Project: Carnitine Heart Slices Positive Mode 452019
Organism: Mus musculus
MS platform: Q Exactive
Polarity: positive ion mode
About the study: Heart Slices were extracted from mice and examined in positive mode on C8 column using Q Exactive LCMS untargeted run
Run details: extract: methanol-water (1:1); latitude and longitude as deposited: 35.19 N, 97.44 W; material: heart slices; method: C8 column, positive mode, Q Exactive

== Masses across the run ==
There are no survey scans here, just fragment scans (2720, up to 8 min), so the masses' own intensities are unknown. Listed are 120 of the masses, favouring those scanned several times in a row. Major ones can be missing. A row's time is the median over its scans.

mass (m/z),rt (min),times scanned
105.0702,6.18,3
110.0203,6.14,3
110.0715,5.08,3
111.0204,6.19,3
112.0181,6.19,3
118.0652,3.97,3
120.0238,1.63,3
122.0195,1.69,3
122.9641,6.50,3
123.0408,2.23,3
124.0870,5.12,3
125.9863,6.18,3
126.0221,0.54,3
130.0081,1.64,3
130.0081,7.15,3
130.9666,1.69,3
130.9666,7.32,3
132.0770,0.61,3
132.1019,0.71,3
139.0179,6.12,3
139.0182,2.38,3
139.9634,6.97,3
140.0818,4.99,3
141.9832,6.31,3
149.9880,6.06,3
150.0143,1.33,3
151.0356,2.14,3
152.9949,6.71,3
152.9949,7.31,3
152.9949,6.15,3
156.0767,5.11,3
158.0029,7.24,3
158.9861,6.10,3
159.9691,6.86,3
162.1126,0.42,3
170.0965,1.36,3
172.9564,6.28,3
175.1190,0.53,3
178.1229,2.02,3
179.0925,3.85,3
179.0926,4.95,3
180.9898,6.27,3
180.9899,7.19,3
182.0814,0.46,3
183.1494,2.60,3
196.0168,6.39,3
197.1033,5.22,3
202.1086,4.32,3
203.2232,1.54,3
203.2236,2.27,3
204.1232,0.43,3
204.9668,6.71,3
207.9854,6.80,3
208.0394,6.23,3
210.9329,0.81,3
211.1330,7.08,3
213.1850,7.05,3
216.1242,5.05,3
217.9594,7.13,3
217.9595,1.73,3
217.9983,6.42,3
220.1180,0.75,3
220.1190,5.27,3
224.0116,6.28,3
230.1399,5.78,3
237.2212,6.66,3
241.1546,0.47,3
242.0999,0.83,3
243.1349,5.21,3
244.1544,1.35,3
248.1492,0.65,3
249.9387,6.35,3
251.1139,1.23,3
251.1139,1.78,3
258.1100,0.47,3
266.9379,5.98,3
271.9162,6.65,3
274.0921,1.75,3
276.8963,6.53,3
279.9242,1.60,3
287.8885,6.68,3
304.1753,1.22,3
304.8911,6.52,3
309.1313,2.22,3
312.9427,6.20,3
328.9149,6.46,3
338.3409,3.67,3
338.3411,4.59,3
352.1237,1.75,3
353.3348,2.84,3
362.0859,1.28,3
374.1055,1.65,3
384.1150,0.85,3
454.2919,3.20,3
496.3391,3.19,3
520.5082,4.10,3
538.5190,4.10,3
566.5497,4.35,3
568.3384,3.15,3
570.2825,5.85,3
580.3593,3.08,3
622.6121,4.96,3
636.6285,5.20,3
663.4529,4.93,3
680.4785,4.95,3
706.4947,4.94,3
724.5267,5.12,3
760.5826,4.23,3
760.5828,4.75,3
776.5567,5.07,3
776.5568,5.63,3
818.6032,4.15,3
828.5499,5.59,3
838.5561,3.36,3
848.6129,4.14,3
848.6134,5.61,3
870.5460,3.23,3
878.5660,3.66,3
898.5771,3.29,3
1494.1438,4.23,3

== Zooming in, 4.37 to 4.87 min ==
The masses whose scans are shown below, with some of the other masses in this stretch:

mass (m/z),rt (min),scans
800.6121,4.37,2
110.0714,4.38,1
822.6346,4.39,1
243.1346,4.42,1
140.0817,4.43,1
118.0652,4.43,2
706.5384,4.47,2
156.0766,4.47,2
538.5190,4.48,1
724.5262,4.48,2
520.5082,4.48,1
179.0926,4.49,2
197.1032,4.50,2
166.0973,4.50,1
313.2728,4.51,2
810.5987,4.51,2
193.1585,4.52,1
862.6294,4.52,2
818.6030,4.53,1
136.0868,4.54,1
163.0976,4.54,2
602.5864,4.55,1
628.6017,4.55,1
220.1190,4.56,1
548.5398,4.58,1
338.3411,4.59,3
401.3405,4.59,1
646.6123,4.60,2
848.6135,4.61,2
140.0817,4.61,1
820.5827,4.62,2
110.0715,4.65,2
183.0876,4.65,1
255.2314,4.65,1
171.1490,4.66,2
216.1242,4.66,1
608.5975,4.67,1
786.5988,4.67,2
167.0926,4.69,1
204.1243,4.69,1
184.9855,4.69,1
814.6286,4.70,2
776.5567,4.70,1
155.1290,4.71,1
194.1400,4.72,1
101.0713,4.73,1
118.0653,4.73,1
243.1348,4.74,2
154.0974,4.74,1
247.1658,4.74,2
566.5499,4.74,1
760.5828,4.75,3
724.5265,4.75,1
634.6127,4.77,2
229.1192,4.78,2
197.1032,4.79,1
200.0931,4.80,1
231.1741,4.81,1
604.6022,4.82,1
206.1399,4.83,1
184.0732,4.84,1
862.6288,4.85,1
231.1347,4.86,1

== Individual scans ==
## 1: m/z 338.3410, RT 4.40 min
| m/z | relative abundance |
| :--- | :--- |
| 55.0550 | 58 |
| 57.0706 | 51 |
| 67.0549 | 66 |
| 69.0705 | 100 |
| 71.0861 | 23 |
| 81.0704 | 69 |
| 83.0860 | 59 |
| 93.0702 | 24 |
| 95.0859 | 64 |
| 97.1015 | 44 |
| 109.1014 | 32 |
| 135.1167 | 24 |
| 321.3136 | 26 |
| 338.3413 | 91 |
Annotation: [M+H]+ of FA 22:1 amide, C22H43NO; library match, given at the level the spectrum supports. Compound class: fatty acid amide.
Assigned peaks: m/z 55.0550 C4H7+; m/z 57.0706 C4H9+; m/z 67.0549 C5H7+; m/z 69.0705 C5H9+; m/z 71.0861 C5H11+; m/z 81.0704 C6H9+; m/z 83.0860 C6H11+; m/z 93.0702 C7H9+; m/z 95.0859 C7H11+; m/z 97.1015 C7H13+; m/z 109.1014 C8H13+; m/z 135.1167 C10H15+; m/z 338.3413 C22H44NO+ (precursor)

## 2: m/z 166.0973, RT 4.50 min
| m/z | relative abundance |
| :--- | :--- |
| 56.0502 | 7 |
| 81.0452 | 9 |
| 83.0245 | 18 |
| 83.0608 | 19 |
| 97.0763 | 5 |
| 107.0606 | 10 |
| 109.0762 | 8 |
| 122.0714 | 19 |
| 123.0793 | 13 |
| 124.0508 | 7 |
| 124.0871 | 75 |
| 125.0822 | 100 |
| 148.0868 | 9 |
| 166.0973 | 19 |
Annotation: Ion formula probably C8H12N3O+.
Assigned peaks: m/z 56.0502 C3H6N+ loss of C5H6N2O; m/z 81.0452 C4H5N2+ loss of C4H7NO; m/z 83.0245 C3H3N2O+ loss of C5H9N; m/z 83.0608 C4H7N2+ loss of C4H5NO; m/z 97.0763 C5H9N2+ loss of C3H3NO; m/z 107.0606 C6H7N2+ loss of C2H5NO; m/z 109.0762 C6H9N2+ loss of C2H3NO; m/z 122.0714 C6H8N3+ loss of C2H4O; m/z 123.0793 C6H9N3+•; m/z 124.0508 C5H6N3O+ loss of C3H6; m/z 124.0871 C6H10N3+ loss of C2H2O; m/z 148.0868 C8H10N3+ loss of H2O; m/z 166.0973 C8H12N3O+ (precursor)

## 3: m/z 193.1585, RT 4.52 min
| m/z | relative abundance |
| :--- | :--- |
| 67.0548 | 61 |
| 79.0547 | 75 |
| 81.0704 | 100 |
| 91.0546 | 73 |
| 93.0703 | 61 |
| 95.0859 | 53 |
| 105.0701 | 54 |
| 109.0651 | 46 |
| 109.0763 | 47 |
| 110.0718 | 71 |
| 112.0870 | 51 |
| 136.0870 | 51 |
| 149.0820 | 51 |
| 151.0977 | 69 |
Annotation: Low-mass fragments fit 136.0870 C7H10N3+, 109.0651 C7H9O+, 105.0701 C8H9+, 95.0859 C7H11+, 93.0703 C7H9+, 91.0546 C7H7+, 81.0704 C6H9+, 79.0547 C6H7+, 67.0548 C5H7+.

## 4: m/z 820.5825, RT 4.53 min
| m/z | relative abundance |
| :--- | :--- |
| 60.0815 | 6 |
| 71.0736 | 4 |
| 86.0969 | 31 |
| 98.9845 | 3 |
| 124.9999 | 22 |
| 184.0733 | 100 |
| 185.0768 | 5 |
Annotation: Ion formula C47H83NO8P+; adduct and structure open. Class: Glycerophospholipids.
Assigned peaks: m/z 60.0815 C3H10N+; m/z 86.0969 C5H12N+; m/z 124.9999 C2H6O4P+; m/z 184.0733 C5H15NO4P+

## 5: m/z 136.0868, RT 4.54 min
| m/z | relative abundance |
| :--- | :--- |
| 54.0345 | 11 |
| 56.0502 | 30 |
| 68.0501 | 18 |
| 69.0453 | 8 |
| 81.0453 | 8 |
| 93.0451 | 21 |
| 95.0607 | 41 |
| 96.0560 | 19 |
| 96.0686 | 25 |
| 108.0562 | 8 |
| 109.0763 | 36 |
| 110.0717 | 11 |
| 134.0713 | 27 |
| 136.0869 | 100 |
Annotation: Ion formula C7H10N3+; adduct and structure open.
Assigned peaks: m/z 54.0345 C3H4N+ loss of C4H6N2; m/z 56.0502 C3H6N+ loss of C4H4N2; m/z 68.0501 C4H6N+ loss of C3H4N2; m/z 69.0453 C3H5N2+ loss of C4H5N; m/z 81.0453 C4H5N2+ loss of C3H5N; m/z 93.0451 C5H5N2+ loss of C2H5N; m/z 95.0607 C5H7N2+ loss of C2H3N; m/z 96.0560 C4H6N3+ loss of C3H4; m/z 108.0562 C5H6N3+ loss of C2H4; m/z 109.0763 C6H9N2+ loss of HCN; m/z 110.0717 C5H8N3+ loss of C2H2; m/z 136.0869 C7H10N3+ (precursor)

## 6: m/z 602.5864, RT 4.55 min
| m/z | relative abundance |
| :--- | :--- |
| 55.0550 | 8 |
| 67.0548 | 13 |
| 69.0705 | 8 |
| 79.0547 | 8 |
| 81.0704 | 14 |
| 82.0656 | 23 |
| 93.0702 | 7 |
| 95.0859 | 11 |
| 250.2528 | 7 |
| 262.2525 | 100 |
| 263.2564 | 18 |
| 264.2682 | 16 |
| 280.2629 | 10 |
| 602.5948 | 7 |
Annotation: Ion formula C40H76NO2+; adduct and structure open.

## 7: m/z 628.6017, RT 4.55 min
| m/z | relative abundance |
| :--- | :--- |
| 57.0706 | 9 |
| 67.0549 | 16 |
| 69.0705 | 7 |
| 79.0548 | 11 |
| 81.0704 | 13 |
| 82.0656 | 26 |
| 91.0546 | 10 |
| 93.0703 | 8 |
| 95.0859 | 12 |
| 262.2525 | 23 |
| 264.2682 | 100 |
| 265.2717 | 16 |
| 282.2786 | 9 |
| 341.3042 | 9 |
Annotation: Lipid: Cer 18:1;O2/24:2 (C42H79NO3, [M+H-H2O]+). Double-bond positions are not determined.
Assigned peaks: m/z 57.0706 C4H9+; m/z 67.0549 C5H7+; m/z 69.0705 C5H9+; m/z 79.0548 C6H7+; m/z 81.0704 C6H9+; m/z 82.0656 C5H8N+; m/z 91.0546 C7H7+; m/z 93.0703 C7H9+; m/z 95.0859 C7H11+

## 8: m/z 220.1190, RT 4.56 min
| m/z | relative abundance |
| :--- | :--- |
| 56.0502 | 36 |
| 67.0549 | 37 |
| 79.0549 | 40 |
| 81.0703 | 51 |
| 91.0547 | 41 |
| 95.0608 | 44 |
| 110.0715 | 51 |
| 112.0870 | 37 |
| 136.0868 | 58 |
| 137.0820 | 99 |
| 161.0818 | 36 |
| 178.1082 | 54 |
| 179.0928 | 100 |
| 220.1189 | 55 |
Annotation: Ion formula probably C10H14N5O+.
Assigned peaks: m/z 56.0502 C3H6N+ loss of C7H8N4O; m/z 67.0549 C5H7+ loss of C5H7N5O; m/z 79.0549 C6H7+ loss of C4H7N5O; m/z 81.0703 C6H9+ loss of C4H5N5O; m/z 91.0547 C7H7+ loss of C3H7N5O; m/z 95.0608 C5H7N2+ loss of C5H7N3O; m/z 110.0715 C5H8N3+ loss of C5H6N2O; m/z 112.0870 C5H10N3+ loss of C5H4N2O; m/z 136.0868 C7H10N3+ loss of C3H4N2O; m/z 137.0820 C6H9N4+ loss of C4H5NO; m/z 161.0818 C8H9N4+ loss of C2H5NO; m/z 179.0928 C8H11N4O+ loss of C2H3N; m/z 220.1189 C10H14N5O+ (precursor)

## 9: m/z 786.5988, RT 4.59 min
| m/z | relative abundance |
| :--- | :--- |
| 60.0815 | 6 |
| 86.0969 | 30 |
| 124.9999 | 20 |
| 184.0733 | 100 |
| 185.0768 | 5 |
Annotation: Level 3: PC 36:2 | C44H84NO8P | [M+H]+. Only the total of carbons and double bonds is known.
Assigned peaks: m/z 60.0815 C3H10N+; m/z 86.0969 C5H12N+; m/z 124.9999 C2H6O4P+; m/z 184.0733 C5H15NO4P+

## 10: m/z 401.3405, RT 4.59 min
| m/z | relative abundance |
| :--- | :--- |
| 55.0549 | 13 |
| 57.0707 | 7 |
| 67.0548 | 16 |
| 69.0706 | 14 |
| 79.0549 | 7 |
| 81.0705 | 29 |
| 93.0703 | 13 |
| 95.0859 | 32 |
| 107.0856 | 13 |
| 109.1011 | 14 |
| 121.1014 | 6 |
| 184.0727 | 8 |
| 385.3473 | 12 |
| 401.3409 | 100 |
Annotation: C27H45O2+; most likely C27H44O2 as [M+H]+. No structure assigned. Class: Steroids and steroid derivatives.
Assigned peaks: m/z 55.0549 C4H7+; m/z 57.0707 C4H9+; m/z 67.0548 C5H7+; m/z 69.0706 C5H9+; m/z 79.0549 C6H7+; m/z 81.0705 C6H9+; m/z 93.0703 C7H9+; m/z 95.0859 C7H11+; m/z 107.0856 C8H11+; m/z 109.1011 C8H13+; m/z 121.1014 C9H13+; m/z 401.3409 C27H45O2+ (precursor)

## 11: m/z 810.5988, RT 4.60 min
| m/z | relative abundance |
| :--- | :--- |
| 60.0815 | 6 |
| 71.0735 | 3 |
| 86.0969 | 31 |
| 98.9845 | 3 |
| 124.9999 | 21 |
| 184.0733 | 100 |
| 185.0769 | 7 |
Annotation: PC 38:4, C46H84NO8P, [M+H]+; phosphatidylcholine by its class-specific fragments.
Assigned peaks: m/z 60.0815 C3H10N+; m/z 86.0969 C5H12N+; m/z 124.9999 C2H6O4P+; m/z 184.0733 C5H15NO4P+

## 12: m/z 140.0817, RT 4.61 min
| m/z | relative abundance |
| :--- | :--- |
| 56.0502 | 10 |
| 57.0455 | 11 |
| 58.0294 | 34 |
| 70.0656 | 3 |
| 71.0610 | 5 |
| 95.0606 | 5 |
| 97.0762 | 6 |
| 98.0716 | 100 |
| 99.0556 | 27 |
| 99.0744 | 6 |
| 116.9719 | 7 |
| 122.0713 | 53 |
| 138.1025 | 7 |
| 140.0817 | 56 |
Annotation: C6H10N3O+; most likely C6H9N3O as [M+H]+. No structure assigned.
Assigned peaks: m/z 56.0502 C3H6N+ loss of C3H4N2O; m/z 57.0455 C2H5N2+ loss of C4H5NO; m/z 58.0294 C2H4NO+ loss of C4H6N2; m/z 71.0610 C3H7N2+ loss of C3H3NO; m/z 95.0606 C5H7N2+ loss of CH3NO; m/z 97.0762 C5H9N2+ loss of HNCO; m/z 98.0716 C4H8N3+ loss of C2H2O; m/z 99.0556 C4H7N2O+ loss of C2H3N; m/z 122.0713 C6H8N3+ loss of H2O; m/z 140.0817 C6H10N3O+ (precursor)

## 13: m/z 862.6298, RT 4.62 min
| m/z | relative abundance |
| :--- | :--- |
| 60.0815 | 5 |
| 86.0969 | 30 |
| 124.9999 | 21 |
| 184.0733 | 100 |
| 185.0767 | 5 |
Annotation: Level 3: PC 42:6 | C50H88NO8P | [M+H]+. Sum composition; the individual chains are not resolved.
Assigned peaks: m/z 60.0815 C3H10N+; m/z 86.0969 C5H12N+; m/z 124.9999 C2H6O4P+; m/z 184.0733 C5H15NO4P+

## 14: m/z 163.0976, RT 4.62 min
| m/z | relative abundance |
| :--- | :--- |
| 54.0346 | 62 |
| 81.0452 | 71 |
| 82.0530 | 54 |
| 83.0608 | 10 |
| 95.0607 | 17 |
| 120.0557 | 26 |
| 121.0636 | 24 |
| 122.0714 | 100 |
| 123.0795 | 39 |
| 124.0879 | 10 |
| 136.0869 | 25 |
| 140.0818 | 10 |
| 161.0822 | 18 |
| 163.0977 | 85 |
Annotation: Ion formula C8H11N4+; adduct and structure open.
Assigned peaks: m/z 54.0346 C3H4N+ loss of C5H7N3; m/z 81.0452 C4H5N2+ loss of C4H6N2; m/z 83.0608 C4H7N2+ loss of C4H4N2; m/z 95.0607 C5H7N2+ loss of C3H4N2; m/z 120.0557 C6H6N3+ loss of C2H5N; m/z 121.0636 C6H7N3+•; m/z 122.0714 C6H8N3+ loss of C2H3N; m/z 123.0795 C6H9N3+•; m/z 124.0879 C6H10N3+ loss of C2HN; m/z 136.0869 C7H10N3+ loss of HCN; m/z 163.0977 C8H11N4+ (precursor)

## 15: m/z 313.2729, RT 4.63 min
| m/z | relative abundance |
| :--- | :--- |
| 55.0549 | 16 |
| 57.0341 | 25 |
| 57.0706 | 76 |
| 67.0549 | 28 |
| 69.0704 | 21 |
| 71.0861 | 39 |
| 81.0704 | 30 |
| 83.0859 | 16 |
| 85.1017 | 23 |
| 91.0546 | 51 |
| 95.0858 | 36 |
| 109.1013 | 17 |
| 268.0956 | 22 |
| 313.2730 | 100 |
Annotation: Ion formula C19H37O3+; adduct and structure open. Class: Glycerolipids. Possibly formed in the source.
Assigned peaks: m/z 55.0549 C4H7+; m/z 57.0341 C3H5O+; m/z 57.0706 C4H9+; m/z 67.0549 C5H7+; m/z 69.0704 C5H9+; m/z 71.0861 C5H11+; m/z 81.0704 C6H9+; m/z 83.0859 C6H11+; m/z 85.1017 C6H13+; m/z 91.0546 C7H7+; m/z 95.0858 C7H11+; m/z 109.1013 C8H13+; m/z 313.2730 C19H37O3+ (precursor)

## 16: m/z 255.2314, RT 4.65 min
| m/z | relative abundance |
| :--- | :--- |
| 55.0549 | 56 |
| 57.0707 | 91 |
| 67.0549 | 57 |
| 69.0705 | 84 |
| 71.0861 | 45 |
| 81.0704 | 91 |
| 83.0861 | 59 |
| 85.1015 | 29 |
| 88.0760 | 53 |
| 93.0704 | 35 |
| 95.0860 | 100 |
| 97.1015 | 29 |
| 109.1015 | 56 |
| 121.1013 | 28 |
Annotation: Ion formula C16H31O2+; adduct and structure open. Class: Fatty Acyls.
Assigned peaks: m/z 55.0549 C4H7+; m/z 57.0707 C4H9+ loss of C12H22O2; m/z 67.0549 C5H7+ loss of C11H24O2; m/z 69.0705 C5H9+ loss of C11H22O2; m/z 71.0861 C5H11+ loss of C11H20O2; m/z 81.0704 C6H9+ loss of C10H22O2; m/z 83.0861 C6H11+ loss of C10H20O2; m/z 85.1015 C6H13+ loss of C10H18O2; m/z 93.0704 C7H9+; m/z 95.0860 C7H11+ loss of C9H20O2; m/z 97.1015 C7H13+ loss of C9H18O2; m/z 109.1015 C8H13+ loss of C8H18O2; m/z 121.1013 C9H13+

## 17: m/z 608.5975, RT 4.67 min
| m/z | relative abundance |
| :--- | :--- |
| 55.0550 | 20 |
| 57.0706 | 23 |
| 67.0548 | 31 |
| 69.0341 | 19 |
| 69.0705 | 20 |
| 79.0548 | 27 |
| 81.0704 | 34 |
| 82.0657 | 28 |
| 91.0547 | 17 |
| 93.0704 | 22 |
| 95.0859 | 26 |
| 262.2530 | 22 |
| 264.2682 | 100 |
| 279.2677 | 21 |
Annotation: A weak lead: Cer 39:1;O2, C39H77NO3, [M+H]+.
Assigned peaks: m/z 55.0550 C4H7+; m/z 57.0706 C4H9+; m/z 67.0548 C5H7+; m/z 69.0341 C4H5O+; m/z 69.0705 C5H9+; m/z 79.0548 C6H7+; m/z 81.0704 C6H9+; m/z 82.0657 C5H8N+; m/z 91.0547 C7H7+; m/z 93.0704 C7H9+; m/z 95.0859 C7H11+; m/z 262.2530 C18H32N+; m/z 264.2682 C18H34N+

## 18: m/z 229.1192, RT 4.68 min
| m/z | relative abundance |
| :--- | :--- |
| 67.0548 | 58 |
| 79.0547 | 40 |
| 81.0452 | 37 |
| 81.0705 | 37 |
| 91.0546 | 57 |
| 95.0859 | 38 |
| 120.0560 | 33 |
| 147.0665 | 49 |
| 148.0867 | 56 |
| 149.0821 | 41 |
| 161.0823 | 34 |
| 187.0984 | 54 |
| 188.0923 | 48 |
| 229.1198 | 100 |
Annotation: Ion formula probably C11H13N6+. The call may need more than this one scan.
Assigned peaks: m/z 67.0548 C5H7+ loss of C6H6N6; m/z 79.0547 C6H7+ loss of C5H6N6; m/z 81.0452 C4H5N2+ loss of C7H8N4; m/z 81.0705 C6H9+ loss of C5H4N6; m/z 91.0546 C7H7+ loss of C4H6N6; m/z 95.0859 C7H11+ loss of C4H2N6; m/z 120.0560 C6H6N3+ loss of C5H7N3; m/z 147.0665 C7H7N4+ loss of C4H6N2; m/z 148.0867 C8H10N3+ loss of C3H3N3; m/z 149.0821 C7H9N4+ loss of C4H4N2; m/z 161.0823 C8H9N4+ loss of C3H4N2; m/z 187.0984 C10H11N4+ loss of CH2N2; m/z 229.1198 C11H13N6+ (precursor)

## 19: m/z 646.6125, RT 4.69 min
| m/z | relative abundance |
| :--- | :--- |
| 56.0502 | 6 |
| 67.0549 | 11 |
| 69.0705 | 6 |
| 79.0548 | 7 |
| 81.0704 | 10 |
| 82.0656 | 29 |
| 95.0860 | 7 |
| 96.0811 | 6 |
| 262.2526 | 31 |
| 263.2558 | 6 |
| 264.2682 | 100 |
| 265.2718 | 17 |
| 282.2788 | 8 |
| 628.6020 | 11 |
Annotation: Elutes with scan 7, and the two masses fit one molecule, C42H79NO3, as [M+H-H2O]+ there and [M+H]+ here. Level 3: Cer 42:3;O2 | C42H79NO3 | [M+H]+.
Assigned peaks: m/z 56.0502 C3H6N+; m/z 67.0549 C5H7+; m/z 69.0705 C5H9+; m/z 79.0548 C6H7+; m/z 81.0704 C6H9+; m/z 82.0656 C5H8N+; m/z 95.0860 C7H11+; m/z 96.0811 C6H10N+; m/z 262.2526 C18H32N+; m/z 264.2682 C18H34N+; m/z 282.2788 C18H36NO+; m/z 628.6020 C42H78NO2+ loss of H2O

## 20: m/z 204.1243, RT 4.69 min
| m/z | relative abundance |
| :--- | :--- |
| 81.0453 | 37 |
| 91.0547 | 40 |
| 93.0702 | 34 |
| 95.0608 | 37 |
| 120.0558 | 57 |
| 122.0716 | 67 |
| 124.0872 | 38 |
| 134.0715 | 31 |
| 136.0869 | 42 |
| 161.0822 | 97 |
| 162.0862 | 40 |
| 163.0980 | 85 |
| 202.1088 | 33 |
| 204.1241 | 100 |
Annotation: Ion formula C10H14N5+; adduct and structure open.
Assigned peaks: m/z 81.0453 C4H5N2+ loss of C6H9N3; m/z 91.0547 C7H7+ loss of C3H7N5; m/z 93.0702 C7H9+ loss of C3H5N5; m/z 95.0608 C5H7N2+ loss of C5H7N3; m/z 120.0558 C6H6N3+ loss of C4H8N2; m/z 122.0716 C6H8N3+ loss of C4H6N2; m/z 124.0872 C6H10N3+ loss of C4H4N2; m/z 134.0715 C7H8N3+ loss of C3H6N2; m/z 136.0869 C7H10N3+ loss of C3H4N2; m/z 161.0822 C8H9N4+ loss of C2H5N; m/z 163.0980 C8H11N4+ loss of C2H3N; m/z 204.1241 C10H14N5+ (precursor)

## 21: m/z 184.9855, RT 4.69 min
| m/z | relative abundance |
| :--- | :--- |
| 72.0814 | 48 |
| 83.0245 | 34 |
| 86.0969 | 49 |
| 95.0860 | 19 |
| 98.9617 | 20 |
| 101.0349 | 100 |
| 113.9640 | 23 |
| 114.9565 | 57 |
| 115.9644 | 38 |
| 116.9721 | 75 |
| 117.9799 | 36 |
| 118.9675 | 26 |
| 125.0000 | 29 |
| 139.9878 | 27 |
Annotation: Reads as inorganic or metal-containing ion. This scan alone may not settle the call.

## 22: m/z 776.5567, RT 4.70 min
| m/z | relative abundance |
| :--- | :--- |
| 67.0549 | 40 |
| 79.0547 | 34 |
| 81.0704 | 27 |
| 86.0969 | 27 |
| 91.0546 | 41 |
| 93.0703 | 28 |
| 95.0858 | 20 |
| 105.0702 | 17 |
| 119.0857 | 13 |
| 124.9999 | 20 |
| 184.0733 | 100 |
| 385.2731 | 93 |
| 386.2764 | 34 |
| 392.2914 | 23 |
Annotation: Ion formula probably C45H79NO7P+. Class: Glycerophospholipids.
Assigned peaks: m/z 67.0549 C5H7+; m/z 79.0547 C6H7+; m/z 81.0704 C6H9+; m/z 86.0969 C5H12N+; m/z 91.0546 C7H7+; m/z 93.0703 C7H9+; m/z 95.0858 C7H11+; m/z 105.0702 C8H9+; m/z 119.0857 C9H11+; m/z 124.9999 C2H6O4P+; m/z 184.0733 C5H15NO4P+; m/z 385.2731 C18H42O6P+

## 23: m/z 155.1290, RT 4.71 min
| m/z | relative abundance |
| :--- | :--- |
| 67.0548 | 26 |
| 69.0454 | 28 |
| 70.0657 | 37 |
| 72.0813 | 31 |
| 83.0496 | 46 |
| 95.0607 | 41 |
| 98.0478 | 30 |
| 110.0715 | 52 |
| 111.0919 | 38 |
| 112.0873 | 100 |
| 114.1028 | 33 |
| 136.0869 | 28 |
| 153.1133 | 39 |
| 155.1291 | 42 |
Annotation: Ion formula C7H15N4+; adduct and structure open.
Assigned peaks: m/z 67.0548 C5H7+ loss of C2H8N4; m/z 69.0454 C3H5N2+ loss of C4H10N2; m/z 70.0657 C4H8N+ loss of C3H7N3; m/z 72.0813 C4H10N+ loss of C3H5N3; m/z 95.0607 C5H7N2+ loss of C2H8N2; m/z 110.0715 C5H8N3+ loss of C2H7N; m/z 111.0919 C6H11N2+ loss of CH4N2; m/z 112.0873 C5H10N3+ loss of C2H5N; m/z 114.1028 C5H12N3+ loss of C2H3N; m/z 155.1291 C7H15N4+ (precursor)

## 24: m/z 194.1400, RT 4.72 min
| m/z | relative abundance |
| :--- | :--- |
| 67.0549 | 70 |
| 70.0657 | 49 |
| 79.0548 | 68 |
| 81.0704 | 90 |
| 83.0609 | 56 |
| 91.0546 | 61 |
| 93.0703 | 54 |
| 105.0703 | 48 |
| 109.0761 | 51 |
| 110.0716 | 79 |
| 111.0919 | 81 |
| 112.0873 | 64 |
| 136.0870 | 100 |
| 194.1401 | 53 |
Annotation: Ion formula probably C9H16N5+. This scan alone may not settle the call.
Assigned peaks: m/z 67.0549 C5H7+ loss of C4H9N5; m/z 70.0657 C4H8N+ loss of C5H8N4; m/z 79.0548 C6H7+ loss of C3H9N5; m/z 81.0704 C6H9+ loss of C3H7N5; m/z 83.0609 C4H7N2+ loss of C5H9N3; m/z 109.0761 C6H9N2+ loss of C3H7N3; m/z 110.0716 C5H8N3+ loss of C4H8N2; m/z 111.0919 C6H11N2+ loss of C3H5N3; m/z 112.0873 C5H10N3+ loss of C4H6N2; m/z 136.0870 C7H10N3+ loss of C2H6N2; m/z 194.1401 C9H16N5+ (precursor)

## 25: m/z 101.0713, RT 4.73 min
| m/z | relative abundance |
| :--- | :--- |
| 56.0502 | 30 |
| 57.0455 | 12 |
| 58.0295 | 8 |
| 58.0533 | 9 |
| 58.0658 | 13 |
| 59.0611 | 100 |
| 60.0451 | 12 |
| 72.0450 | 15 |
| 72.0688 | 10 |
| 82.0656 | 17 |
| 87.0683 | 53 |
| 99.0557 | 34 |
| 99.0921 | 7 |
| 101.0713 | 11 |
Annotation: C4H9N2O+; most likely C4H8N2O as [M+H]+. No structure assigned.
Assigned peaks: m/z 56.0502 C3H6N+ loss of CH3NO; m/z 57.0455 C2H5N2+ loss of C2H4O; m/z 58.0295 C2H4NO+ loss of C2H5N; m/z 58.0658 C3H8N+ loss of HNCO; m/z 59.0611 C2H7N2+ loss of C2H2O; m/z 60.0451 C2H6NO+ loss of C2H3N; m/z 72.0450 C3H6NO+ loss of CH3N; m/z 101.0713 C4H9N2O+ (precursor)

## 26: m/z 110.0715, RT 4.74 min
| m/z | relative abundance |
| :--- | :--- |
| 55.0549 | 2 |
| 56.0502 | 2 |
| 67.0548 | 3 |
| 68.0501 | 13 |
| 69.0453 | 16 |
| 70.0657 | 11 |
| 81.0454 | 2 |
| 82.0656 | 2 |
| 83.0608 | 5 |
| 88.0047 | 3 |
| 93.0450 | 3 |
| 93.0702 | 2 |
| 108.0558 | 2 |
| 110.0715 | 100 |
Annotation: Ion formula C5H8N3+; adduct and structure open.
Assigned peaks: m/z 55.0549 C4H7+ loss of CHN3; m/z 56.0502 C3H6N+ loss of C2H2N2; m/z 68.0501 C4H6N+ loss of CH2N2; m/z 69.0453 C3H5N2+ loss of C2H3N; m/z 70.0657 C4H8N+ loss of CN2; m/z 81.0454 C4H5N2+ loss of CH3N; m/z 83.0608 C4H7N2+ loss of HCN; m/z 93.0450 C5H5N2+ loss of NH3

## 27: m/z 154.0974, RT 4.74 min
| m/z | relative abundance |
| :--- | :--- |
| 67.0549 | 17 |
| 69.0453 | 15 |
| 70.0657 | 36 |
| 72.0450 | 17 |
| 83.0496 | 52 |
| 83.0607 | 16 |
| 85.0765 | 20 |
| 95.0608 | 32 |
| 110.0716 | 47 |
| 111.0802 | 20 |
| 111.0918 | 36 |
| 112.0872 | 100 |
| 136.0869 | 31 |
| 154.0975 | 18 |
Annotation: Ion formula C7H12N3O+; adduct and structure open.
Assigned peaks: m/z 67.0549 C5H7+ loss of C2H5N3O; m/z 69.0453 C3H5N2+ loss of C4H7NO; m/z 70.0657 C4H8N+ loss of C3H4N2O; m/z 72.0450 C3H6NO+ loss of C4H6N2; m/z 83.0496 C5H7O+ loss of C2H5N3; m/z 83.0607 C4H7N2+ loss of C3H5NO; m/z 85.0765 C4H9N2+ loss of C3H3NO; m/z 95.0608 C5H7N2+ loss of C2H5NO; m/z 110.0716 C5H8N3+ loss of C2H4O; m/z 111.0918 C6H11N2+ loss of HNCO; m/z 112.0872 C5H10N3+ loss of C2H2O; m/z 136.0869 C7H10N3+ loss of H2O; m/z 154.0975 C7H12N3O+ (precursor)

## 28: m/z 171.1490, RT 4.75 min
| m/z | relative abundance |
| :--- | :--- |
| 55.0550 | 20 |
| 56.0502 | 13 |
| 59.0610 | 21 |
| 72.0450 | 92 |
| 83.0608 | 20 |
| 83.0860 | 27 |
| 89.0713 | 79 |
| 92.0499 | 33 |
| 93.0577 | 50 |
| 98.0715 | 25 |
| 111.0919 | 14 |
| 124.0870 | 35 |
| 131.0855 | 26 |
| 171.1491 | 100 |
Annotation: C9H19N2O+; most likely C9H18N2O as [M+H]+. No structure assigned.
Assigned peaks: m/z 55.0550 C4H7+ loss of C5H12N2O; m/z 56.0502 C3H6N+ loss of C6H13NO; m/z 59.0610 C2H7N2+ loss of C7H12O; m/z 72.0450 C3H6NO+ loss of C6H13N; m/z 83.0608 C4H7N2+ loss of C5H12O; m/z 83.0860 C6H11+ loss of C3H8N2O; m/z 89.0713 C3H9N2O+ loss of C6H10; m/z 92.0499 C6H6N+; m/z 93.0577 C6H7N+•; m/z 111.0919 C6H11N2+ loss of C3H8O; m/z 171.1491 C9H19N2O+ (precursor)

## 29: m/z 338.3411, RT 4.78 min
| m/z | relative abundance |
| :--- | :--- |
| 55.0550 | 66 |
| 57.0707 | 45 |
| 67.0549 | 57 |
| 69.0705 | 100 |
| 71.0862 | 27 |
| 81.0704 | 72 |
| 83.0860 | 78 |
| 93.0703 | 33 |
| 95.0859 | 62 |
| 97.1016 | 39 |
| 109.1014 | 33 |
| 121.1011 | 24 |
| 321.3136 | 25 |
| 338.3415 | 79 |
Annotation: C22H43NO, seen as [M+H]+: FA 22:1 amide. The chain is known only by its carbons and double bonds. (fatty acid amide).
Assigned peaks: m/z 55.0550 C4H7+; m/z 57.0707 C4H9+; m/z 67.0549 C5H7+; m/z 69.0705 C5H9+; m/z 71.0862 C5H11+; m/z 81.0704 C6H9+; m/z 83.0860 C6H11+; m/z 93.0703 C7H9+; m/z 95.0859 C7H11+; m/z 97.1016 C7H13+; m/z 109.1014 C8H13+; m/z 121.1011 C9H13+; m/z 338.3415 C22H44NO+ (precursor)

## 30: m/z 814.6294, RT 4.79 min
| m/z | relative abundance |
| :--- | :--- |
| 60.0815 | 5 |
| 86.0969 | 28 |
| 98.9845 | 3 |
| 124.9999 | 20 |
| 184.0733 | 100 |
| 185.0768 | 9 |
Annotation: PC 38:2, C46H88NO8P, [M+H]+; phosphatidylcholine by its class-specific fragments. Only the total of carbons and double bonds is known.
Assigned peaks: m/z 60.0815 C3H10N+; m/z 86.0969 C5H12N+; m/z 124.9999 C2H6O4P+; m/z 184.0733 C5H15NO4P+

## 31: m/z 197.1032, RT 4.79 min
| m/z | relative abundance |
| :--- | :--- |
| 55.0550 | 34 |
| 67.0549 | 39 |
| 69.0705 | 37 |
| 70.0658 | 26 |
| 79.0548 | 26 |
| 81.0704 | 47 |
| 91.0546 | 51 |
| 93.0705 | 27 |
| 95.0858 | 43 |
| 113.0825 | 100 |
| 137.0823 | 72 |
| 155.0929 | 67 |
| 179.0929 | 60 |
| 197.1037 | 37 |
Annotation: Ion formula probably C8H13N4O2+.
Assigned peaks: m/z 55.0550 C4H7+ loss of C4H6N4O2; m/z 67.0549 C5H7+ loss of C3H6N4O2; m/z 69.0705 C5H9+ loss of C3H4N4O2; m/z 70.0658 C4H8N+ loss of C4H5N3O2; m/z 79.0548 C6H7+ loss of C2H6N4O2; m/z 81.0704 C6H9+ loss of C2H4N4O2; m/z 113.0825 C4H9N4+ loss of C4H4O2; m/z 137.0823 C6H9N4+ loss of C2H4O2; m/z 155.0929 C6H11N4O+ loss of C2H2O; m/z 179.0929 C8H11N4O+ loss of H2O; m/z 197.1037 C8H13N4O2+ (precursor)

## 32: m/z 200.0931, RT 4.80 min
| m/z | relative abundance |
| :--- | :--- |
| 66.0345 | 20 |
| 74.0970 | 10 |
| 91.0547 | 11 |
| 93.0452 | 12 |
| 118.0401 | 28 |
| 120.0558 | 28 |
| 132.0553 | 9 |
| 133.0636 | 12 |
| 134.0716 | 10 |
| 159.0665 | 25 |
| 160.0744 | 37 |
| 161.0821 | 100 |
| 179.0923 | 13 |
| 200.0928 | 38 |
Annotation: Ion formula probably C10H10N5+. The call may need more than this one scan.
Assigned peaks: m/z 66.0345 C4H4N+ loss of C6H6N4; m/z 91.0547 C7H7+ loss of C3H3N5; m/z 93.0452 C5H5N2+ loss of C5H5N3; m/z 118.0401 C6H4N3+ loss of C4H6N2; m/z 120.0558 C6H6N3+ loss of C4H4N2; m/z 132.0553 C7H6N3+ loss of C3H4N2; m/z 133.0636 C7H7N3+•; m/z 134.0716 C7H8N3+ loss of C3H2N2; m/z 159.0665 C8H7N4+ loss of C2H3N; m/z 160.0744 C8H8N4+•; m/z 161.0821 C8H9N4+ loss of C2HN; m/z 200.0928 C10H10N5+ (precursor)

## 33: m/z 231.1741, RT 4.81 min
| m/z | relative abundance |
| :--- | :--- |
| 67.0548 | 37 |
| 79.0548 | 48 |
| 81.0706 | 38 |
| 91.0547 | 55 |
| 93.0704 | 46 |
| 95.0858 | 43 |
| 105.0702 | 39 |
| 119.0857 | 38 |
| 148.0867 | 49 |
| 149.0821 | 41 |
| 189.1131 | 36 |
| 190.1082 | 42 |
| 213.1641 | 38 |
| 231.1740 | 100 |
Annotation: Ion formula C16H23O+; adduct and structure open.
Assigned peaks: m/z 67.0548 C5H7+ loss of C11H16O; m/z 79.0548 C6H7+ loss of C10H16O; m/z 81.0706 C6H9+ loss of C10H14O; m/z 91.0547 C7H7+ loss of C9H16O; m/z 93.0704 C7H9+ loss of C9H14O; m/z 95.0858 C7H11+ loss of C9H12O; m/z 105.0702 C8H9+ loss of C8H14O; m/z 119.0857 C9H11+ loss of C7H12O; m/z 213.1641 C16H21+ loss of H2O; m/z 231.1740 C16H23O+ (precursor)

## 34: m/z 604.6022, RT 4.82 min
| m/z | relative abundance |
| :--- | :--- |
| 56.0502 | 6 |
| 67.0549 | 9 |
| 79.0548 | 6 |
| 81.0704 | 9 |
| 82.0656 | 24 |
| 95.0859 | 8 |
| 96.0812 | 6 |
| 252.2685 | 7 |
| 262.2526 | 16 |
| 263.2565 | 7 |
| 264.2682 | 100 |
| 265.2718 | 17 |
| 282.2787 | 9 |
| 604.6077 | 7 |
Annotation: Fragments are those of a ceramide. Mass fits Cer 18:1;O2/22:0, C40H79NO3, as [M+H-H2O]+.
Assigned peaks: m/z 56.0502 C3H6N+; m/z 67.0549 C5H7+; m/z 79.0548 C6H7+; m/z 81.0704 C6H9+; m/z 82.0656 C5H8N+; m/z 95.0859 C7H11+; m/z 96.0812 C6H10N+; m/z 252.2685 C17H34N+; m/z 262.2526 C18H32N+; m/z 264.2682 C18H34N+; m/z 604.6077 C40H78NO2+ (precursor)

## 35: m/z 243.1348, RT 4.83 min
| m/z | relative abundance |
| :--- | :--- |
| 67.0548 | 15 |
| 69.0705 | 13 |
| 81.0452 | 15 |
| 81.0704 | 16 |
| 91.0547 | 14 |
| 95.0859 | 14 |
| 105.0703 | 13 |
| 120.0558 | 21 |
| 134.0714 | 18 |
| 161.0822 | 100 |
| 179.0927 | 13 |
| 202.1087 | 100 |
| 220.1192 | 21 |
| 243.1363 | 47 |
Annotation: Ion formula C12H15N6+; adduct and structure open. This ion alone may not settle the call.
Assigned peaks: m/z 67.0548 C5H7+ loss of C7H8N6; m/z 69.0705 C5H9+ loss of C7H6N6; m/z 81.0452 C4H5N2+ loss of C8H10N4; m/z 81.0704 C6H9+ loss of C6H6N6; m/z 91.0547 C7H7+ loss of C5H8N6; m/z 95.0859 C7H11+ loss of C5H4N6; m/z 105.0703 C8H9+ loss of C4H6N6; m/z 120.0558 C6H6N3+ loss of C6H9N3; m/z 134.0714 C7H8N3+ loss of C5H7N3; m/z 161.0822 C8H9N4+ loss of C4H6N2; m/z 202.1087 C10H12N5+ loss of C2H3N; m/z 243.1363 C12H15N6+ (precursor)

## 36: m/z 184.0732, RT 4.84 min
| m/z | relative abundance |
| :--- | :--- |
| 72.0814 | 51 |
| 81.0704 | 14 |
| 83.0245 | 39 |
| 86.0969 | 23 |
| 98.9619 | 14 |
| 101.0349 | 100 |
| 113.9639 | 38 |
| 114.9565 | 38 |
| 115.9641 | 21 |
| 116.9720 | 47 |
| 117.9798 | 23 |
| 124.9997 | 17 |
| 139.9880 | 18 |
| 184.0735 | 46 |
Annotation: Ion formula C5H15NO4P+; adduct and structure open. Possibly formed in the source.

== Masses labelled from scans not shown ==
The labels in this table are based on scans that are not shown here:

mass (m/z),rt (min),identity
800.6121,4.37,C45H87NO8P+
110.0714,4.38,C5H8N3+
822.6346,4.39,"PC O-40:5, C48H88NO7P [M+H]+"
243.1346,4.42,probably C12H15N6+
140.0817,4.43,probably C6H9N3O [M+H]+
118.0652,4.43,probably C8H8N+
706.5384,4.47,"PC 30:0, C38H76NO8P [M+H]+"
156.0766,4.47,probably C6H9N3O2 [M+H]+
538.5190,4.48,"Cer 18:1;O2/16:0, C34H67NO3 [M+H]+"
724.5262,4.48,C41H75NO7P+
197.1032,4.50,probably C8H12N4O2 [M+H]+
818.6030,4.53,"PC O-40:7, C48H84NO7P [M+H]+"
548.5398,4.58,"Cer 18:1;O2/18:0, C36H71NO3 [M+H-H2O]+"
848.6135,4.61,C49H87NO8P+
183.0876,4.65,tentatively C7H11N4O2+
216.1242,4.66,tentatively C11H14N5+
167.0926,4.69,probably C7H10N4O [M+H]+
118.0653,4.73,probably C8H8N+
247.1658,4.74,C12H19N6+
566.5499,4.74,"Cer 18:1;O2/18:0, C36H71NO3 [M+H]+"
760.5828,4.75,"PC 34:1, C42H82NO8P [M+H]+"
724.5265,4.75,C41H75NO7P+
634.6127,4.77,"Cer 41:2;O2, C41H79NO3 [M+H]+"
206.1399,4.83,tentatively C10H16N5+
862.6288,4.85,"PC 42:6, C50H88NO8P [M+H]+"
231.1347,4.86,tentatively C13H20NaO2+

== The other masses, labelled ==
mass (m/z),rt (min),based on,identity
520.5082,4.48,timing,probably [M+H-H2O]+ of the molecule that gives 538.5190 (Cer 18:1;O2/16:0)
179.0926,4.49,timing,probably [M+H-H2O]+ of the molecule that gives 197.1032 (C8H12N4O2)
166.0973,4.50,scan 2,tentatively C8H12N3O+
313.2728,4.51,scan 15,C19H37O3+
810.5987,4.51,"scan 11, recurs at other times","PC 38:4, C46H84NO8P [M+H]+ (perhaps background, or a peak's tail)"
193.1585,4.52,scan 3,unknown
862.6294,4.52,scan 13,"PC 42:6, C50H88NO8P [M+H]+"
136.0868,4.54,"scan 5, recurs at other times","C7H10N3+ (perhaps background, or a peak's tail)"
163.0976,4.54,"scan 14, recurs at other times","C8H11N4+ (perhaps background, or a peak's tail)"
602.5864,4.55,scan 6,probably C40H76NO2+
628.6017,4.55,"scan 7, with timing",probably [M+H-H2O]+ of the molecule that gives 646.6123 (Cer 42:3;O2)
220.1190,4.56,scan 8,tentatively C10H14N5O+
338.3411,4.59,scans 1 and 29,"putatively FA 22:1 amide, C22H43NO [M+H]+, usually a lab contaminant"
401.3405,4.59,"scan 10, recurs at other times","probably C27H44O2 [M+H]+ (perhaps background, or a peak's tail)"
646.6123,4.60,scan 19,"Cer 42:3;O2, C42H79NO3 [M+H]+"
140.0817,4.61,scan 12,probably C6H9N3O [M+H]+
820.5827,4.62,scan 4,C47H83NO8P+
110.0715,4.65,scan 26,C5H8N3+
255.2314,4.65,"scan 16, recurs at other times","C16H31O2+ (perhaps background, or a peak's tail)"
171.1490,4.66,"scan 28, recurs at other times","probably C9H18N2O [M+H]+ (perhaps background, or a peak's tail)"
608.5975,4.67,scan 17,"tentatively Cer 39:1;O2, C39H77NO3 [M+H]+"
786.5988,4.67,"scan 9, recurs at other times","PC 36:2, C44H84NO8P [M+H]+ (perhaps background, or a peak's tail)"
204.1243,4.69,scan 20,C10H14N5+
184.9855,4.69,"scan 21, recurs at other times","probably an inorganic or metal-containing ion (perhaps background, or a peak's tail)"
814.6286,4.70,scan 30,"PC 38:2, C46H88NO8P [M+H]+"
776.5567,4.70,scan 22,tentatively C45H79NO7P+
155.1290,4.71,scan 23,C7H15N4+
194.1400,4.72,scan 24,tentatively C9H16N5+
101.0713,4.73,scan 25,probably C4H8N2O [M+H]+
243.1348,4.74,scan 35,probably C12H15N6+
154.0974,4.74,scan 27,C7H12N3O+
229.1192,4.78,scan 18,tentatively C11H13N6+
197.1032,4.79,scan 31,tentatively C8H13N4O2+
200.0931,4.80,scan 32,tentatively C10H10N5+
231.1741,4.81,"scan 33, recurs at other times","C16H23O+ (perhaps background, or a peak's tail)"
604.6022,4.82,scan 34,"Cer 18:1;O2/22:0, C40H79NO3 [M+H-H2O]+"
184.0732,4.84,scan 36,probably C5H15NO4P+

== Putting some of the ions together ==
- At 4.48 min, 2 masses probably come from one molecule, Cer 18:1;O2/16:0 (C34H67NO3): 538.5190 [M+H]+ and 520.5082 [M+H-H2O]+.
- At 4.50 min, 2 masses probably come from one molecule, C8H12N4O2: 197.1032 [M+H]+ and 179.0926 [M+H-H2O]+.
- At 4.60 min, 2 masses probably come from one molecule, Cer 42:3;O2 (C42H79NO3): 646.6123 [M+H]+ and 628.6017 [M+H-H2O]+.